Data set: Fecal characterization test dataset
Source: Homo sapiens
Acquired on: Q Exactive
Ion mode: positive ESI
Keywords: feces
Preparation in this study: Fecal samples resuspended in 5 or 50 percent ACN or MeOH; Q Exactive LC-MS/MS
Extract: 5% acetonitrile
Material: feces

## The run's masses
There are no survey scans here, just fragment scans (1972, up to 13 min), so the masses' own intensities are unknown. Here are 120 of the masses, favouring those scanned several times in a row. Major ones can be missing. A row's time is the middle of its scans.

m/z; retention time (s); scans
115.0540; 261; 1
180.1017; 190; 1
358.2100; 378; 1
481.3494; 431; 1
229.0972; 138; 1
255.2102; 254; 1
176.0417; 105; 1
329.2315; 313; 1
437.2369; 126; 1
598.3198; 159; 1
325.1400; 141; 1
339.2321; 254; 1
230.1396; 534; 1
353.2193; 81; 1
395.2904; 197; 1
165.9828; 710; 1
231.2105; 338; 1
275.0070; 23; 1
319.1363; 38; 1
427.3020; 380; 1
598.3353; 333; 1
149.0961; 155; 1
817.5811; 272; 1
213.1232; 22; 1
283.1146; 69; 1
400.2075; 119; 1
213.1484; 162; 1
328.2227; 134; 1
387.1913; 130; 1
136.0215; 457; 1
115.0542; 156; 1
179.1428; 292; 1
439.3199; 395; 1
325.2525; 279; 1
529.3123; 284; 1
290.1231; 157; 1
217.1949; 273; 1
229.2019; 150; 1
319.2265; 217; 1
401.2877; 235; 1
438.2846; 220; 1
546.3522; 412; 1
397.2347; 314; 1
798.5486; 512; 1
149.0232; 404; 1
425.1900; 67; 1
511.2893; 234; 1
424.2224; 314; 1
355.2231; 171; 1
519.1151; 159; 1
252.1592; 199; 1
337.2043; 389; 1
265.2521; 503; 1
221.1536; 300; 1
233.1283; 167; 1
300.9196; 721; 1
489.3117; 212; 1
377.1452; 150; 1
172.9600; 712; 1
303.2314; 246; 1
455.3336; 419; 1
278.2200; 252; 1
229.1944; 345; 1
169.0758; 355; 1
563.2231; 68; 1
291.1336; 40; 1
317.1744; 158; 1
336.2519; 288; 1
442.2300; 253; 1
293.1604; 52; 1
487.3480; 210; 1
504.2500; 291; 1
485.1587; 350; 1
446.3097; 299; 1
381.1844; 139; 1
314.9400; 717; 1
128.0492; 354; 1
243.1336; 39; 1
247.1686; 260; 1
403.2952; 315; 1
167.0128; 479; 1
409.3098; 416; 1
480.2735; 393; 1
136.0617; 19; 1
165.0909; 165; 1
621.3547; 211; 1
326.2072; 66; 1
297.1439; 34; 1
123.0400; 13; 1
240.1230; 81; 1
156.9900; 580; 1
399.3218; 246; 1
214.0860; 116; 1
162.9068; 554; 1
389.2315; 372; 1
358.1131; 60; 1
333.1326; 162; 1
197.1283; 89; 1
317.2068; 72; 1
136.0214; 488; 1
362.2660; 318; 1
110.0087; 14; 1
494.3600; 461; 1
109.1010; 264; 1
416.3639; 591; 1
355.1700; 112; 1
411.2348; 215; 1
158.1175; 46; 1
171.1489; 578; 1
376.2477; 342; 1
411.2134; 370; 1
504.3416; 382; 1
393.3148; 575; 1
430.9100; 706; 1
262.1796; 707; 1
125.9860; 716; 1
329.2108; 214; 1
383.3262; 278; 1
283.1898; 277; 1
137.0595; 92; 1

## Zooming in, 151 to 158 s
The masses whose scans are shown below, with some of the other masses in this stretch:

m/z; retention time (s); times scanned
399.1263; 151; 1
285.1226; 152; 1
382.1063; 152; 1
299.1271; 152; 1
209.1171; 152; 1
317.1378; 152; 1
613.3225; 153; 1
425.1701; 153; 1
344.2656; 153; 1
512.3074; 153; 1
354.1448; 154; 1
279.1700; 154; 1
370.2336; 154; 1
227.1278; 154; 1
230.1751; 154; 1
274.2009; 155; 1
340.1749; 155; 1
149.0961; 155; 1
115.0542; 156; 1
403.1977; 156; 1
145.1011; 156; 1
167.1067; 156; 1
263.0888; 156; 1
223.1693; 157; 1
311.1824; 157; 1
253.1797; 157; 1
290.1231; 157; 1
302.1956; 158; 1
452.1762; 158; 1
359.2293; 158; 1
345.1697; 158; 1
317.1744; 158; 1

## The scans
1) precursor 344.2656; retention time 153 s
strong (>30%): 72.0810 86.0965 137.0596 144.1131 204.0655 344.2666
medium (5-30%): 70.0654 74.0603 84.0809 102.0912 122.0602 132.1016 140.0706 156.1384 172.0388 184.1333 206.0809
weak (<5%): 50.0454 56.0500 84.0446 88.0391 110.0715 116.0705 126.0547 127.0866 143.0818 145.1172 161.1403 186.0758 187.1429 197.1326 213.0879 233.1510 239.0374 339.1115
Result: By mass alone: 156.1384 C9H18NO+, 144.1131 C6H14N3O+, 143.0818 C6H11N2O2+, 140.0706 C7H10NO2+, 132.1016 C6H14NO2+, 127.0866 C6H11N2O+, 126.0547 C6H8NO2+, 122.0602 C7H8NO+, 116.0705 C5H10NO2+, 102.0912 C5H12NO+, 86.0965 C5H12N+, 84.0809 C5H10N+, 84.0446 C4H6NO+, 74.0603 C3H8NO+, 72.0810 C4H10N+, 70.0654 C4H8N+, 56.0500 C3H6N+. Often a marker: 86.0965 (leucine or isoleucine immonium), 84.0809 (lysine or pipecolate immonium), 70.0654 (proline immonium); isomers are possible. No formula scored well. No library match.

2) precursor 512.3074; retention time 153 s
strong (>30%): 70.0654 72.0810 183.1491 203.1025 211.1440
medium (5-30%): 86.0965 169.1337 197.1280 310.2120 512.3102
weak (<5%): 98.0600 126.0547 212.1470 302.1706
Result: Ion C24H42N5O7+, likely [M+H]+ of C24H41N5O7; structure open. Likely class: Polypeptides.
Structure candidates for C24H41N5O7 [M+H]+, most likely first: CC(C)CC(N)C(=O)N1CCCC1C(=O)NC(C(=O)N1CCCC1C(=O)NC(CO)C(=O)O)C(C)C (in silico) (12%); none of these (88%)
Assigned peaks: 70.0654 = C4H8N+; 72.0810 = C4H10N+; 86.0965 = C5H12N+; 169.1337 = C9H17N2O+; 183.1491 = C10H19N2O+; 197.1280 = C10H17N2O2+; 203.1025 = C8H15N2O4+; 211.1440 = C11H19N2O2+; 310.2120 = C16H28N3O3+; 512.3102 = precursor

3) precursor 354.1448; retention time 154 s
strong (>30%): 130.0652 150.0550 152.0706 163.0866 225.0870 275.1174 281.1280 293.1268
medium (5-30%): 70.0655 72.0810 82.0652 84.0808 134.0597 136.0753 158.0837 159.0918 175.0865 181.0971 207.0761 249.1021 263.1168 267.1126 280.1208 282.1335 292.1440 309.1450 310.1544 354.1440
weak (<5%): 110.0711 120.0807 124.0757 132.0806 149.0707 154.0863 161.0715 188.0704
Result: [M+H]+ of C19H19N3O4; best candidate, uncertain: Cc1ncc(CO)c(C2NC(C(=O)O)Cc3c2[nH]c2ccccc32)c1O.
Structure candidates for C19H19N3O4 [M+H]+, most likely first: Cc1ncc(CO)c(C2NC(C(=O)O)Cc3c2[nH]c2ccccc32)c1O (52%); none of these (48%)
Assigned peaks: 70.0655 = C4H8N+; 72.0810 = C4H10N+; 82.0652 = C5H8N+; 84.0808 = C5H10N+; 130.0652 = C9H8N+; 134.0597 = C8H8NO+; 136.0753 = C8H10NO+; 150.0550 = C8H8NO2+; 152.0706 = C8H10NO2+; 159.0918 = C10H11N2+ (loss of C9H9NO4); 163.0866 = C9H11N2O+ (loss of C10H9NO3); 175.0865 = C10H11N2O+ (loss of C9H9NO3); 181.0971 = C9H13N2O2+ (loss of C10H7NO2); 207.0761 = C10H11N2O3+ (loss of C9H9NO); 225.0870 = C10H13N2O4+ (loss of C9H7N); 249.1021 = C16H13N2O+ (loss of C3H7NO3); 263.1168 = C17H15N2O+ (loss of C2H5NO3); 267.1126 = C16H15N2O2+ (loss of C3H5NO2); 275.1174 = C18H15N2O+ (loss of CH5NO3); 281.1280 = C17H17N2O2+ (loss of C2H3NO2); 292.1440 = C18H18N3O+ (loss of CH2O3); 310.1544 = C18H20N3O2+ (loss of CO2); 354.1440 = precursor

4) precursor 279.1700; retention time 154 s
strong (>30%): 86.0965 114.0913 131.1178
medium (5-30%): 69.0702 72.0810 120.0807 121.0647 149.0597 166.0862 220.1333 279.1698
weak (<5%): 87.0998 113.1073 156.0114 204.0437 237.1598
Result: Ion C15H23N2O3+, likely [M+H]+ of C15H22N2O3; structure open. Likely class: Carboxylic acids and derivatives.
Structure candidates for C15H22N2O3 [M+H]+, most likely first: H-Ile-Phe, CCC(C)C(N)C(=O)NC(Cc1ccccc1)C(=O)O (16%); H-Leu-Phe-OH, CC(C)CC(N)C(=O)NC(Cc1ccccc1)C(=O)O (12%); none of these (72%)
Assigned peaks: 69.0702 = C5H9+; 72.0810 = C4H10N+; 86.0965 = C5H12N+ (loss of C10H11NO3); 114.0913 = C6H12NO+ (loss of C9H11NO2); 120.0807 = C8H10N+ (loss of C7H13NO3); 121.0647 = C8H9O+ (loss of C7H14N2O2); 131.1178 = C6H15N2O+ (loss of C9H8O2); 149.0597 = C9H9O2+ (loss of C6H14N2O); 166.0862 = C9H12NO2+ (loss of C6H11NO); 220.1333 = C13H18NO2+ (loss of C2H5NO); 237.1598 = C13H21N2O2+ (loss of C2H2O); 279.1698 = precursor

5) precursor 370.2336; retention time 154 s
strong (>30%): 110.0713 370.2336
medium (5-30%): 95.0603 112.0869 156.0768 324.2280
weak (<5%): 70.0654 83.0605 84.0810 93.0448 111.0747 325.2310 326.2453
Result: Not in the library, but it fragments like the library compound (CCCCCCCCCCCC(=O)NC(Cc1c[nH]cn1)C(=O)O) offset by +31.9898 = +O2. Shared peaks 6, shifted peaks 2. That gives C18H31N3O5 ([M+H]+). Likely change: two more oxygens. The formula is firmer than the structure.
Assigned peaks: 83.0605 = C4H7N2+; 93.0448 = C5H5N2+; 95.0603 = C5H7N2+; 110.0713 = C5H8N3+; 112.0869 = C5H10N3+; 156.0768 = C6H10N3O2+; 324.2280 = C17H30N3O3+ (loss of CH2O2); 370.2336 = precursor

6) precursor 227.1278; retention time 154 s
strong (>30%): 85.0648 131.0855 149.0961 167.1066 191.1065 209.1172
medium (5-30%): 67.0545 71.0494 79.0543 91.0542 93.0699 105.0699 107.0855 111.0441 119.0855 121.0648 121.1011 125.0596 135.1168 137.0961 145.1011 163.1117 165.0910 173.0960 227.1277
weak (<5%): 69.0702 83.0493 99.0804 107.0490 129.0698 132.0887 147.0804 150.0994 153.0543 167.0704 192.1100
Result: Formula C12H18O4, ion [M+H]+. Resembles 12-hydroxyjasmonic acid (C1(CC=CCCO)C(=O)CCC1CC(=O)O) but not peak for peak; possibly an isomer. Belongs to Fatty Acyls.
Assigned peaks: 67.0545 = C5H7+ (loss of C7H12O4); 71.0494 = C4H7O+ (loss of C8H12O3); 79.0543 = C6H7+ (loss of C6H12O4); 85.0648 = C5H9O+ (loss of C7H10O3); 93.0699 = C7H9+ (loss of C5H10O4); 105.0699 = C8H9+ (loss of C4H10O4); 111.0441 = C6H7O2+ (loss of C6H12O2); 119.0855 = C9H11+ (loss of C3H8O4); 125.0596 = C7H9O2+ (loss of C5H10O2); 131.0855 = C10H11+; 137.0961 = C9H13O+ (loss of C3H6O3); 145.1011 = C11H13+; 147.0804 = C10H11O+; 149.0961 = C10H13O+ (loss of C2H6O3); 163.1117 = C11H15O+ (loss of CH2O2 + H2O); 165.0910 = C10H13O2+ (loss of C2H6O2); 167.1066 = C10H15O2+ (loss of C2H4O2); 173.0960 = C12H13O+ (loss of 3 H2O); 191.1065 = C12H15O2+ (loss of 2 H2O); 209.1172 = C12H17O3+ (loss of H2O); 227.1277 = precursor

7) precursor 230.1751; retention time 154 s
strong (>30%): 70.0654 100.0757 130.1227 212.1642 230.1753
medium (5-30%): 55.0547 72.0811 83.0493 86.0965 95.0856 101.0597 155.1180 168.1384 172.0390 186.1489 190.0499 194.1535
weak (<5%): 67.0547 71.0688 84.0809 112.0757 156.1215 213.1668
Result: Composition C12H24NO3+; not identified further.
Assigned peaks: 55.0547 = C4H7+ (loss of C8H17NO3); 70.0654 = C4H8N+ (loss of C8H16O3); 72.0811 = C4H10N+ (loss of C8H14O3); 83.0493 = C5H7O+ (loss of C7H17NO2); 86.0965 = C5H12N+ (loss of C7H12O3); 95.0856 = C7H11+ (loss of C5H13NO3); 100.0757 = C5H10NO+ (loss of C7H14O2); 101.0597 = C5H9O2+ (loss of C7H15NO); 112.0757 = C6H10NO+ (loss of C6H14O2); 130.1227 = C7H16NO+ (loss of C5H8O2); 168.1384 = C10H18NO+ (loss of C2H6O2); 186.1489 = C10H20NO2+ (loss of C2H4O); 194.1535 = C12H20NO+ (loss of 2 H2O); 212.1642 = C12H22NO2+ (loss of H2O); 230.1753 = precursor

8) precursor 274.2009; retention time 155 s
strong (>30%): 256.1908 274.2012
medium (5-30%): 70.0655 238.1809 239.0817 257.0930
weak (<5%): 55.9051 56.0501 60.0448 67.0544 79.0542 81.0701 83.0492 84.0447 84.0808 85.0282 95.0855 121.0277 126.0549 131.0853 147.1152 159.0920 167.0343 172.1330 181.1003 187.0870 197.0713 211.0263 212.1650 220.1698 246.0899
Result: Ion C14H28NO4+, likely [M+H]+ of C14H27NO4; structure open.
Assigned peaks: 60.0448 = C2H6NO+; 70.0655 = C4H8N+; 79.0542 = C6H7+; 81.0701 = C6H9+ (loss of C8H19NO4); 84.0808 = C5H10N+ (loss of C9H18O4); 85.0282 = C4H5O2+ (loss of C10H23NO2); 95.0855 = C7H11+ (loss of C7H17NO4); 121.0277 = C7H5O2+; 126.0549 = C6H8NO2+; 131.0853 = C10H11+; 172.1330 = C9H18NO2+ (loss of C5H10O2); 212.1650 = C12H22NO2+ (loss of C2H6O2); 220.1698 = C14H22NO+ (loss of 3 H2O); 238.1809 = C14H24NO2+ (loss of 2 H2O); 256.1908 = C14H26NO3+ (loss of H2O); 274.2012 = precursor

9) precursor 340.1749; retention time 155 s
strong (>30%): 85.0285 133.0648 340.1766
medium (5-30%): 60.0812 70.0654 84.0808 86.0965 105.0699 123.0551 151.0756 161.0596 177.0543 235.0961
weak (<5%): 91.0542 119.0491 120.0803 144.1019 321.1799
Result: Tentatively the lipid CAR 10:4;O2 (C17H25NO6, [M+H]+).
Assigned peaks: 60.0812 = C3H10N+; 70.0654 = C4H8N+; 84.0808 = C5H10N+; 85.0285 = C4H5O2+; 86.0965 = C5H12N+; 105.0699 = C8H9+; 119.0491 = C8H7O+; 133.0648 = C9H9O+; 151.0756 = C9H11O2+ (loss of C8H15NO4); 161.0596 = C10H9O2+ (loss of C7H17NO4); 177.0543 = C10H9O3+ (loss of C7H17NO3); 235.0961 = C13H15O4+ (loss of C4H11NO2); 340.1766 = precursor

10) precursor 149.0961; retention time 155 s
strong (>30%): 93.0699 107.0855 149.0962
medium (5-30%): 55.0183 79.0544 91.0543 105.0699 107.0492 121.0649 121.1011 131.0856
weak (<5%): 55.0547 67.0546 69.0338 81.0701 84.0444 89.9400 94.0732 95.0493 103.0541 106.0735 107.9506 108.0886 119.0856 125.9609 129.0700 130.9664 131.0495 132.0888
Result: Composition C10H13O+; not identified further. May be an in-source fragment.
Assigned peaks: 55.0183 = C3H3O+ (loss of C7H10); 55.0547 = C4H7+ (loss of C6H6O); 67.0546 = C5H7+ (loss of C5H6O); 79.0544 = C6H7+ (loss of C4H6O); 81.0701 = C6H9+ (loss of C4H4O); 91.0543 = C7H7+ (loss of C3H6O); 93.0699 = C7H9+ (loss of C3H4O); 95.0493 = C6H7O+ (loss of C4H6); 103.0541 = C8H7+ (loss of C2H6O); 105.0699 = C8H9+ (loss of C2H4O); 107.0492 = C7H7O+ (loss of C3H6); 107.0855 = C8H11+ (loss of C2H2O); 119.0856 = C9H11+ (loss of CH2O); 121.0649 = C8H9O+ (loss of C2H4); 121.1011 = C9H13+ (loss of CO); 131.0856 = C10H11+ (loss of H2O); 149.0962 = precursor

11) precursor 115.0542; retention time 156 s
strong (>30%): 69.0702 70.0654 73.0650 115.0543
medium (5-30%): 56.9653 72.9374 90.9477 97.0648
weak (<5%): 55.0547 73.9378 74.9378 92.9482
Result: No formula scored well. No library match.

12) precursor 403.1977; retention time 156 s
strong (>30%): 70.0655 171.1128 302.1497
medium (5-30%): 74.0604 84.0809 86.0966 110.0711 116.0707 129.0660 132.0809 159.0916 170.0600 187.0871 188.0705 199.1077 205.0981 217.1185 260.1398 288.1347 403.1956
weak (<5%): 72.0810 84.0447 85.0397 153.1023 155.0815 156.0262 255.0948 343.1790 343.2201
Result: Tentatively CC(O)C(N)C(=O)NC(Cc1c[nH]c2ccccc12)C(=O)N1CCCC1C(=O)O or a related isomer (C20H26N4O5, [M+H]+). Likely class: Carboxylic acids and derivatives.
Structure candidates for C20H26N4O5 [M+H]+, most likely first: CC(O)C(N)C(=O)NC(Cc1c[nH]c2ccccc12)C(=O)N1CCCC1C(=O)O (35%); CC(O)C(N)C(=O)N1CCCC1C(=O)NC(Cc1c[nH]c2ccccc12)C(=O)O (4%); none of these (61%)
Assigned peaks: 70.0655 = C4H8N+; 74.0604 = C3H8NO+; 84.0809 = C5H10N+; 86.0966 = C5H12N+; 110.0711 = C5H8N3+; 116.0707 = C5H10NO2+; 129.0660 = C5H9N2O2+; 132.0809 = C9H10N+; 159.0916 = C10H11N2+; 170.0600 = C11H8NO+; 171.1128 = C8H15N2O2+; 187.0871 = C11H11N2O+; 188.0705 = C11H10NO2+; 199.1077 = C9H15N2O3+; 205.0981 = C11H13N2O2+ (loss of C9H14N2O3); 217.1185 = C9H17N2O4+ (loss of C11H10N2O); 260.1398 = C14H18N3O2+ (loss of C6H9NO3); 288.1347 = C15H18N3O3+ (loss of C5H9NO2); 302.1497 = C16H20N3O3+ (loss of C4H7NO2); 403.1956 = precursor

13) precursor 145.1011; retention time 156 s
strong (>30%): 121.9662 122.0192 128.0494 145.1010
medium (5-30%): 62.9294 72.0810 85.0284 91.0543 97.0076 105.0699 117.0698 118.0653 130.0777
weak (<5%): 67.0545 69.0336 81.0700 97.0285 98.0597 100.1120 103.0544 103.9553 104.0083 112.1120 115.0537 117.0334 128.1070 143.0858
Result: Best ion formula, uncertain: C11H13+.

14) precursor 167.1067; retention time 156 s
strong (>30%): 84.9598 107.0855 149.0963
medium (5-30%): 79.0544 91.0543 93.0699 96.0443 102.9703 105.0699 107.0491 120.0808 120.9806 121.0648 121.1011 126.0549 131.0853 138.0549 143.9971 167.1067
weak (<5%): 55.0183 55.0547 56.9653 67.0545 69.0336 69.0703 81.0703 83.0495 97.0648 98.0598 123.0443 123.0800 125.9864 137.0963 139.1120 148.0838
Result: Mass differences fit H2O to 149.0963, 2 H2O to 131.0853, CH2O2 to 121.1011, C2H4O2 to 107.0855. By mass alone: 149.0963 C10H13O+, 121.1011 C9H13+, 121.0648 C8H9O+, 120.0808 C8H10N+, 107.0855 C8H11+, 107.0491 C7H7O+, 105.0699 C8H9+, 96.0443 C5H6NO+, 93.0699 C7H9+, 91.0543 C7H7+, 79.0544 C6H7+. Often a marker: 120.0808 (phenylalanine immonium); isomers are possible. No formula scored well. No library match.

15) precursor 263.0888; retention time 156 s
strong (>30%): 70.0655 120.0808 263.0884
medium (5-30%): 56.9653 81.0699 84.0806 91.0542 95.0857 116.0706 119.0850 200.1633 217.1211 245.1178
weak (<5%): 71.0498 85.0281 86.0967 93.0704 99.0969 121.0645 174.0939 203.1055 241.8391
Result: By mass alone: 121.0645 C8H9O+, 120.0808 C8H10N+, 119.0850 C9H11+, 116.0706 C5H10NO2+, 95.0857 C7H11+, 93.0704 C7H9+, 91.0542 C7H7+, 86.0967 C5H12N+, 85.0281 C4H5O2+, 84.0806 C5H10N+, 81.0699 C6H9+, 71.0498 C4H7O+, 70.0655 C4H8N+. Often a marker: 120.0808 (phenylalanine immonium), 70.0655 (proline immonium); isomers are possible. No formula scored well. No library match.

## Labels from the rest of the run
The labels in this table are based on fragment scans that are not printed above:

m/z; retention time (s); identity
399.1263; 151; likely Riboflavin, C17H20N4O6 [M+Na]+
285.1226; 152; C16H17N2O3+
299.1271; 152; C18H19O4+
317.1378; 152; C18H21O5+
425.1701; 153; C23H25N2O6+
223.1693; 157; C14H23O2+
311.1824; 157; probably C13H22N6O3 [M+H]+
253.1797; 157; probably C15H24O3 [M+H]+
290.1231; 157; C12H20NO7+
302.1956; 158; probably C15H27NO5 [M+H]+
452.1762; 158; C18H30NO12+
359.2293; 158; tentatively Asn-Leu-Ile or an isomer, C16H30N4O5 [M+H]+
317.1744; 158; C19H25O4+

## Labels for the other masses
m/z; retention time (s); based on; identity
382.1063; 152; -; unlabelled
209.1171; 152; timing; probably [M+H-H2O]+ of the molecule that gives 227.1278 (tentatively 12-hydroxyjasmonic acid or an isomer)
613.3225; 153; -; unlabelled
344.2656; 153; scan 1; unlabelled
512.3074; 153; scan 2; probably C24H41N5O7 [M+H]+
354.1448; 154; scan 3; tentatively Cc1ncc(CO)c(C2NC(C(=O)O)Cc3c2[nH]c2ccccc32)c1O, C19H19N3O4 [M+H]+
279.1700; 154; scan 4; probably C15H22N2O3 [M+H]+
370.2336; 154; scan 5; probably C18H31N3O5 [M+H]+
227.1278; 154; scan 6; tentatively 12-hydroxyjasmonic acid or an isomer, C12H18O4 [M+H]+
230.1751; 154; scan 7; C12H24NO3+
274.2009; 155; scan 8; probably C14H27NO4 [M+H]+
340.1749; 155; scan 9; tentatively CAR 10:4;O2, C17H25NO6 [M+H]+
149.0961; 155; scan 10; C10H13O+
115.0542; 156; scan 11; unlabelled
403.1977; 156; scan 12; tentatively CC(O)C(N)C(=O)NC(Cc1c[nH]c2ccccc12)C(=O)N1CCCC1C(=O)O or an isomer, C20H26N4O5 [M+H]+
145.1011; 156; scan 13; tentatively C11H13+
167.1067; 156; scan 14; unlabelled
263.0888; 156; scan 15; unlabelled
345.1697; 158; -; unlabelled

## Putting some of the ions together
- At 154 s, 2 masses probably come from one molecule, tentatively 12-hydroxyjasmonic acid or an isomer (C12H18O4): 227.1278 [M+H]+ and 209.1171 [M+H-H2O]+.